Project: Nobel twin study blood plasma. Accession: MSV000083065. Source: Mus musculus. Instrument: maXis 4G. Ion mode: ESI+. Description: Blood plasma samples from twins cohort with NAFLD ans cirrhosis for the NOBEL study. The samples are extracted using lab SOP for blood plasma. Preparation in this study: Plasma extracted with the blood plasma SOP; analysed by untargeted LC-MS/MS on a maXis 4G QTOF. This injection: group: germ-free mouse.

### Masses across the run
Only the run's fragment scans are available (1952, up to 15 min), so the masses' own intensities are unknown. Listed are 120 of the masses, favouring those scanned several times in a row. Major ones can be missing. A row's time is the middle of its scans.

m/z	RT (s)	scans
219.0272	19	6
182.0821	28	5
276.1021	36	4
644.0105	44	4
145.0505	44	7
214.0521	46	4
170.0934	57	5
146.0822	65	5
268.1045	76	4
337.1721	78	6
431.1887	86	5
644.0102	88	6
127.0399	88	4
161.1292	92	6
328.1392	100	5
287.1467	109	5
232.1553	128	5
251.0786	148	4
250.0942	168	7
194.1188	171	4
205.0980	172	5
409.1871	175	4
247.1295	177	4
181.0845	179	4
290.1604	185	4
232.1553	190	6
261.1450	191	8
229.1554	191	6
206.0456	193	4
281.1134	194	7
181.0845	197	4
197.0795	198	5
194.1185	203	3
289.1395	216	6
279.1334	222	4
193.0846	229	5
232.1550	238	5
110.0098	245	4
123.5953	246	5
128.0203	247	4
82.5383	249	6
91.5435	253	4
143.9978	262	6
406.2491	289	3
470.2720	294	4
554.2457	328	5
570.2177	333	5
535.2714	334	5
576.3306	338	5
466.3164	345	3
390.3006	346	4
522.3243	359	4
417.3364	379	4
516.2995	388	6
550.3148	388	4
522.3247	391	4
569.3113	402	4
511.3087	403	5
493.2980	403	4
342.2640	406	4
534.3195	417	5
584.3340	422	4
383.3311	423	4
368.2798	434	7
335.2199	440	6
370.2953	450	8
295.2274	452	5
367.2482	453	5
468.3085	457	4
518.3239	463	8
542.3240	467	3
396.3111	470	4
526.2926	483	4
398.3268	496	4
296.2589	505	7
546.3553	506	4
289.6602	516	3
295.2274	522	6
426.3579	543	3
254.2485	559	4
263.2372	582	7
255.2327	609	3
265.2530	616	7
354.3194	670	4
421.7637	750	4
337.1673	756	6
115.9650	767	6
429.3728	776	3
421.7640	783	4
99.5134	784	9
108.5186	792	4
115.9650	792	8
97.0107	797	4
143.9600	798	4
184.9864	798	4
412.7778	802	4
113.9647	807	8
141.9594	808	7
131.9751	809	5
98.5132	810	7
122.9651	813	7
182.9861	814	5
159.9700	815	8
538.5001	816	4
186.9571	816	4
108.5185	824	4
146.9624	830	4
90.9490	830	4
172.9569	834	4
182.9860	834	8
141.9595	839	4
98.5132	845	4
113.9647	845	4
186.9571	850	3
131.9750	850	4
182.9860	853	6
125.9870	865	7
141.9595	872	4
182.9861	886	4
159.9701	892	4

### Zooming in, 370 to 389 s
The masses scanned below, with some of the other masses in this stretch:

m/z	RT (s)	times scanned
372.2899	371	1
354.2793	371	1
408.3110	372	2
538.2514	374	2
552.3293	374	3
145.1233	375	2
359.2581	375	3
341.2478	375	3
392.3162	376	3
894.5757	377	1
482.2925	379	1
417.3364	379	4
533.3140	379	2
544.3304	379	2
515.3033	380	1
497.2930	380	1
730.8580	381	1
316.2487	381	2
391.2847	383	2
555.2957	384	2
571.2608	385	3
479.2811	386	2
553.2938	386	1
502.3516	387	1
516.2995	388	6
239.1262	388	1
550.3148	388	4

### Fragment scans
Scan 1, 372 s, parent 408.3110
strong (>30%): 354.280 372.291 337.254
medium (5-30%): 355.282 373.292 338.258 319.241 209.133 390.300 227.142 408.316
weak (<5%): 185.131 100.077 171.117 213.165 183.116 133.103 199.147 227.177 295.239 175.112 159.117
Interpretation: Likely formula C24H41NO4 ([M+H]+, ion C24H42NO4+). A better scan would help confirm this.
Structure candidates for C24H41NO4 [M+H]+, most likely first: CC(CCC(N)=O)C1CCC2C3C(O)CC4CC(O)CCC4(C)C3CC(O)C12C, p=32%; CC(CCC(=O)O)C1CCC2C3C(O)CC4CC(N)CCC4(C)C3CC(O)C12C, p=4%; not listed, p=64%
Peak assignments: 100.077: C5H10NO+; 209.133: C16H17+; 213.165: C16H21+; 337.254: C24H33O+; 354.280: C24H36NO+ (3 H2O lost); 372.291: C24H38NO2+ (2 H2O lost); 408.316: precursor

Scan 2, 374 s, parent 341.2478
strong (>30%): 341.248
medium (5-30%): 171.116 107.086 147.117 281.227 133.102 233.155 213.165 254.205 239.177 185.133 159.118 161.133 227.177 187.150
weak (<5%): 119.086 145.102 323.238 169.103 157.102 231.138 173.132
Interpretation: Tentative composition C23H33O2+. A better scan would help confirm this.
Peak assignments: 107.086: C8H11+; 119.086: C9H11+; 133.102: C10H13+; 145.102: C11H13+; 147.117: C11H15+; 157.102: C12H13+; 159.118: C12H15+; 161.133: C12H17+; 185.133: C14H17+; 187.150: C14H19+; 213.165: C16H21+; 233.155: C15H21O2+; 254.205: C19H26+•; 281.227: C21H29+ (C2H4O2 lost); 323.238: C23H31O+ (H2O lost); 341.248: precursor

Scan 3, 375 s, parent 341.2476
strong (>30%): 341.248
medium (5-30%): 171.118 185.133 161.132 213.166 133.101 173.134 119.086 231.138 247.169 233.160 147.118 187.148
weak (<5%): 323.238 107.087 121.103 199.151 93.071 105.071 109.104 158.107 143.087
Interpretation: Likely formula C23H36O4 ([M+H-2H2O]+, ion C23H33O2+). Likely class: Steroids and steroid derivatives.
Structure candidates for C23H36O4 [M+H-2H2O]+, most likely first: CC(CC(=O)O)C1CCC2C3C=CC4CC(O)CCC4(C)C3CC(O)C12C, p=8%; CC(CC(=O)O)C1C=CC2C3C(O)CC4CC(O)CCC4(C)C3CCC12C (in silico), p=3%; not listed, p=89%
Peak assignments: 93.071: C7H9+; 105.071: C8H9+; 107.087: C8H11+; 119.086: C9H11+; 133.101: C10H13+; 143.087: C11H11+; 147.118: C11H15+; 171.118: C13H15+; 173.134: C13H17+; 185.133: C14H17+; 199.151: C15H19+; 213.166: C16H21+; 323.238: C23H31O+ (H2O lost); 341.248: precursor

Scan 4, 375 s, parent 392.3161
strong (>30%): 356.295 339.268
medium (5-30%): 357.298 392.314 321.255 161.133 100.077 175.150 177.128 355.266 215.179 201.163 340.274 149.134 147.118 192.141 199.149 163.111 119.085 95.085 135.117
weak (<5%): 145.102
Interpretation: Composition C24H42NO3+; not identified further. A better scan would help confirm this.

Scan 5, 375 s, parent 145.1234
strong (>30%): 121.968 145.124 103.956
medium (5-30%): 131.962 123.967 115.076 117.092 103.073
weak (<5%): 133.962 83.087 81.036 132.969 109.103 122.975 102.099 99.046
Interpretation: Likely formula C8H16O2 ([M+H]+, ion C8H17O2+). Much of the strong signal is not assigned to this ion.

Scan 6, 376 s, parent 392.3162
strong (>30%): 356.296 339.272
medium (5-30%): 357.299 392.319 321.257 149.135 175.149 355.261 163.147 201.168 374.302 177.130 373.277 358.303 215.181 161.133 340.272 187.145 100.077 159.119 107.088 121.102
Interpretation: Composition C24H42NO3+; not identified further. A better scan would help confirm this.
Structure candidates for C24H41NO3 [M+H]+, most likely first: CC(CCC(N)=O)C1CCC2C3CCC4CC(O)CCC4(C)C3CC(O)C12C, p=13%; CC(CCC(N)=O)C1CCC2C3C(O)CC4CC(O)CCC4(C)C3CCC12C, p=11%; CC(CCC(=O)NO)C1CCC2C3CCC4CC(O)CCC4(C)C3CCC12C, p=7%; CC(CCC(=O)O)C1CCC2C3CCC4CC(N)CCC4(C)C3CC(O)C12C, p=3%; not listed, p=66%
Peak assignments: 121.102: C9H13+; 159.119: C12H15+; 161.133: C12H17+; 175.149: C13H19+; 215.181: C16H23+; 339.272: C24H35O+ (2 H2O + NH3 lost); 356.296: C24H38NO+ (2 H2O lost); 392.319: precursor

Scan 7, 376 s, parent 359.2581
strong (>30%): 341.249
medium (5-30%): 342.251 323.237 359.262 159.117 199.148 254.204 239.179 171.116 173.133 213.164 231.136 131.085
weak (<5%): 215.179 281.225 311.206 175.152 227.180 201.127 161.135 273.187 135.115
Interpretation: Appears at about the same time as scan 3, and together they fit one molecule, C23H36O4, as [M+H-2H2O]+ there and [M+H-H2O]+ here. That would make the ion C23H35O3+.
Structure candidates for C23H38O5 [M+H-2H2O]+, most likely first: Noravicholic acid, CC(CC(=O)O)C1C(O)CC2C3C(O)CC4CC(O)CCC4(C)C3CCC21C, p=9%; Norcholic acid, CC(CC(=O)O)C1CCC2C3C(O)CC4CC(O)CCC4(C)C3CC(O)C12C, p=5%; not listed, p=86%
Peak assignments: 159.117: C12H15+; 227.180: C17H23+; 341.249: C23H33O2+ (H2O lost); 359.262: precursor

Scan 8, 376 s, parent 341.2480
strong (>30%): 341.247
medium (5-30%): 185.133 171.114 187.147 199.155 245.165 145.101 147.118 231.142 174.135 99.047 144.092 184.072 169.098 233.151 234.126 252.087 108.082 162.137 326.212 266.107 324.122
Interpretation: By mass alone: 147.118 C11H15+, 108.082 C7H10N+.

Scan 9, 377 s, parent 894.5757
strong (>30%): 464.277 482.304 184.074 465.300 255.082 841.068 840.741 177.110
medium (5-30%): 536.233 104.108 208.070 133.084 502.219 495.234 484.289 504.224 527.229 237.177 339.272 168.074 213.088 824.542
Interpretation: By mass alone: 104.108 C5H14NO+. Possible markers: 104.108 (choline).

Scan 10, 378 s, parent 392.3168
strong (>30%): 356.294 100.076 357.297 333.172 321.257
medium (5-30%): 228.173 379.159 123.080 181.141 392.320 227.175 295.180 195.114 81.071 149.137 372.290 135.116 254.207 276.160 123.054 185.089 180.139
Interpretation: Tentative composition C24H42NO3+. Much of the strong signal is not assigned to this ion.

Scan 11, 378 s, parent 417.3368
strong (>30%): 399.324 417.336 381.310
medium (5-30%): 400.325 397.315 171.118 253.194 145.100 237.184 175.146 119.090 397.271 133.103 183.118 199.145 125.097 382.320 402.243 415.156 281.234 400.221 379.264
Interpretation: Composition C27H45O3+; not identified further.

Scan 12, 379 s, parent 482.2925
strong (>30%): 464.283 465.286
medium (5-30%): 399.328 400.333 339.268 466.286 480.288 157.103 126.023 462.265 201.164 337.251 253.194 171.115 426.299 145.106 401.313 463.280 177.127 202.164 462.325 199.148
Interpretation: Losses from the precursor: H2O to 464.283. By mass alone: 157.103 C12H13+.

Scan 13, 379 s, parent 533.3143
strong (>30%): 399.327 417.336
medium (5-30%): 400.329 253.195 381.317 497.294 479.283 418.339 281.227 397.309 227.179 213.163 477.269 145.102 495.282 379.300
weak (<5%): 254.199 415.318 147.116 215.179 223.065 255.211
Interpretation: Tentative composition C27H49O8S+. This spectrum alone may not be enough to confirm it.

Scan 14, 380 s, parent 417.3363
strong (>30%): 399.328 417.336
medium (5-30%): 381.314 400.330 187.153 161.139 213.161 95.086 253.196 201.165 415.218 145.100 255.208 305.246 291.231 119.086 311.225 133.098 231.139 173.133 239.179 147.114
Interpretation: Losses from the precursor: H2O to 399.328. Formula candidates: C27H45O3+, score 0.89. Assuming C27H45O3+: assigned product ions: 399.328 C27H43O2+, 231.139 C15H19O2+, 201.165 C15H21+, 173.133 C13H17+, 119.086 C9H11+, 95.086 C7H11+. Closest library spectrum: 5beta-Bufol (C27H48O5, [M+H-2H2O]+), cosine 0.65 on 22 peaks; too weak to name it.

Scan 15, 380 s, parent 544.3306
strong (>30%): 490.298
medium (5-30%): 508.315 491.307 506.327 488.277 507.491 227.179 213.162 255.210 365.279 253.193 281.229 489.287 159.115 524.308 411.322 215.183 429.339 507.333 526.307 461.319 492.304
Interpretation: Likely formula C28H49NO7S ([M+H]+, ion C28H50NO7S+).
Structure candidates for C28H49NO7S [M+H]+, most likely first: CCC1C(O)C2C3CCC(C(C)CCC(=O)NCCS(=O)(=O)O)C3(C)CC(O)C2C2(C)CCC(O)CC12, p=22%; CC(CC(C)C1CCC2C3C(O)C(C)C4CC(O)CCC4(C)C3CC(O)C12C)C(=O)NCCS(=O)(=O)O, p=8%; CC(CCCCC(=O)NCCS(=O)(=O)O)C1CCC2C3C(O)CC4CC(O)CCC4(C)C3CC(O)C12C (in silico), p=4%; CC(CCCC(=O)NC(CO)CS(=O)(=O)O)C1CCC2C3C(O)CC4CC(O)CCC4(C)C3CCC12C, p=3%; not listed, p=63%
Peak assignments: 281.229: C21H29+; 491.307: C25H47O7S+ (C3H3N lost); 508.315: C28H46NO5S+ (2 H2O lost)

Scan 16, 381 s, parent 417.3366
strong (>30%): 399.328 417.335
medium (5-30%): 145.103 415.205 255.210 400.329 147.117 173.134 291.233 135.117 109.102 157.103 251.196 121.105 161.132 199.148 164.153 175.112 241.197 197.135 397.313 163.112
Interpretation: Losses from the precursor: H2O to 399.328. Formula candidates: C27H45O3+, score 0.91. Assuming C27H45O3+: assigned product ions: 399.328 C27H43O2+, 291.233 C19H31O2+, 241.197 C18H25+, 175.112 C12H15O+, 173.134 C13H17+, 163.112 C11H15O+, 157.103 C12H13+, 145.103 C11H13+, 109.102 C8H13+. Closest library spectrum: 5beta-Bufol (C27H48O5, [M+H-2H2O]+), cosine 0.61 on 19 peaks; too weak to name it.

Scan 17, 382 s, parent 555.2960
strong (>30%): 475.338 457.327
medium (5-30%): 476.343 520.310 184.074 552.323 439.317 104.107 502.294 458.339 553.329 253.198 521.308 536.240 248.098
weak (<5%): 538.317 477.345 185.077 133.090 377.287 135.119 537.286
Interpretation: Composition C27H48NaO8S+; not identified further. A better scan would help confirm this.

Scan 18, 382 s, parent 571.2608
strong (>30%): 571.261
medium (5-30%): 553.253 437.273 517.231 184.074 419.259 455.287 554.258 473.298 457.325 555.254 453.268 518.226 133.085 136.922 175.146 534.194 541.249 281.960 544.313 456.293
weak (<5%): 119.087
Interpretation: Losses from the precursor: H2O to 553.253, 3 H2O to 517.231. By mass alone: 119.087 C9H11+.

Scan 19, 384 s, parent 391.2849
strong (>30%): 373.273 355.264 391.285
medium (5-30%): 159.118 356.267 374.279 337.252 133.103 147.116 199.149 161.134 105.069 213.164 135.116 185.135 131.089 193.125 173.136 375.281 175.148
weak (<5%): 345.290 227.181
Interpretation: Composition C24H39O4+; not identified further. A better scan would help confirm this.

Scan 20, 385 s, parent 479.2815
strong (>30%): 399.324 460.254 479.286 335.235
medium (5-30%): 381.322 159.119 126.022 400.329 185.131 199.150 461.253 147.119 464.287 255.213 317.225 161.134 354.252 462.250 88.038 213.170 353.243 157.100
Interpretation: Tentative composition C27H43O5S+. A better scan would help confirm this.

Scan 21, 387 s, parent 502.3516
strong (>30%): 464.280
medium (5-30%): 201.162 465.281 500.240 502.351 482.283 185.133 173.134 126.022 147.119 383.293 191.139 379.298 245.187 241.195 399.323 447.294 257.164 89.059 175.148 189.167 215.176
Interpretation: Tentative composition C30H48NO5+. May be an in-source fragment. Much of the strong signal is not assigned to this ion.

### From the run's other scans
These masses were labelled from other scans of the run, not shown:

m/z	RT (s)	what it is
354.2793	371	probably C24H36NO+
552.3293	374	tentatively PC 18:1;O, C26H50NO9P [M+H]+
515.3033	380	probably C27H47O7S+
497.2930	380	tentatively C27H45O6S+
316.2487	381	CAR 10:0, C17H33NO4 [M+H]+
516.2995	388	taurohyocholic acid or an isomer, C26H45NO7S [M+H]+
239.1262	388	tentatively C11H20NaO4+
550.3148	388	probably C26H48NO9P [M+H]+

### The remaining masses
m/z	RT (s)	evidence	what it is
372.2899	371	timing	probably [M+H-2H2O]+ of the molecule that gives 408.3110 (C24H41NO4)
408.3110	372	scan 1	probably C24H41NO4 [M+H]+
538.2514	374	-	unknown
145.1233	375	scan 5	probably C8H16O2 [M+H]+ (the spectrum may be mixed)
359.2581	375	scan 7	probably C23H35O3+
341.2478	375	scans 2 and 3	probably C23H36O4 [M+H-2H2O]+
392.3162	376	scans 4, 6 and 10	probably C24H42NO3+
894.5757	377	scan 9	unknown
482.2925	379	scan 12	unknown
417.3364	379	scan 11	probably C27H45O3+
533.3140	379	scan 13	tentatively C27H49O8S+
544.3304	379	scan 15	probably C28H49NO7S [M+H]+
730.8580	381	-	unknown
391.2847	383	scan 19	probably C24H39O4+
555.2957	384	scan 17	probably C27H48NaO8S+
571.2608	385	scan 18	unknown
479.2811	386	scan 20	tentatively C27H43O5S+
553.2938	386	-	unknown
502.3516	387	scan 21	tentatively C30H48NO5+ (the spectrum may be mixed)

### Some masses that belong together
- At 372 s, 2 masses probably come from one molecule, C24H41NO4: 408.3110 [M+H]+ and 372.2899 [M+H-2H2O]+.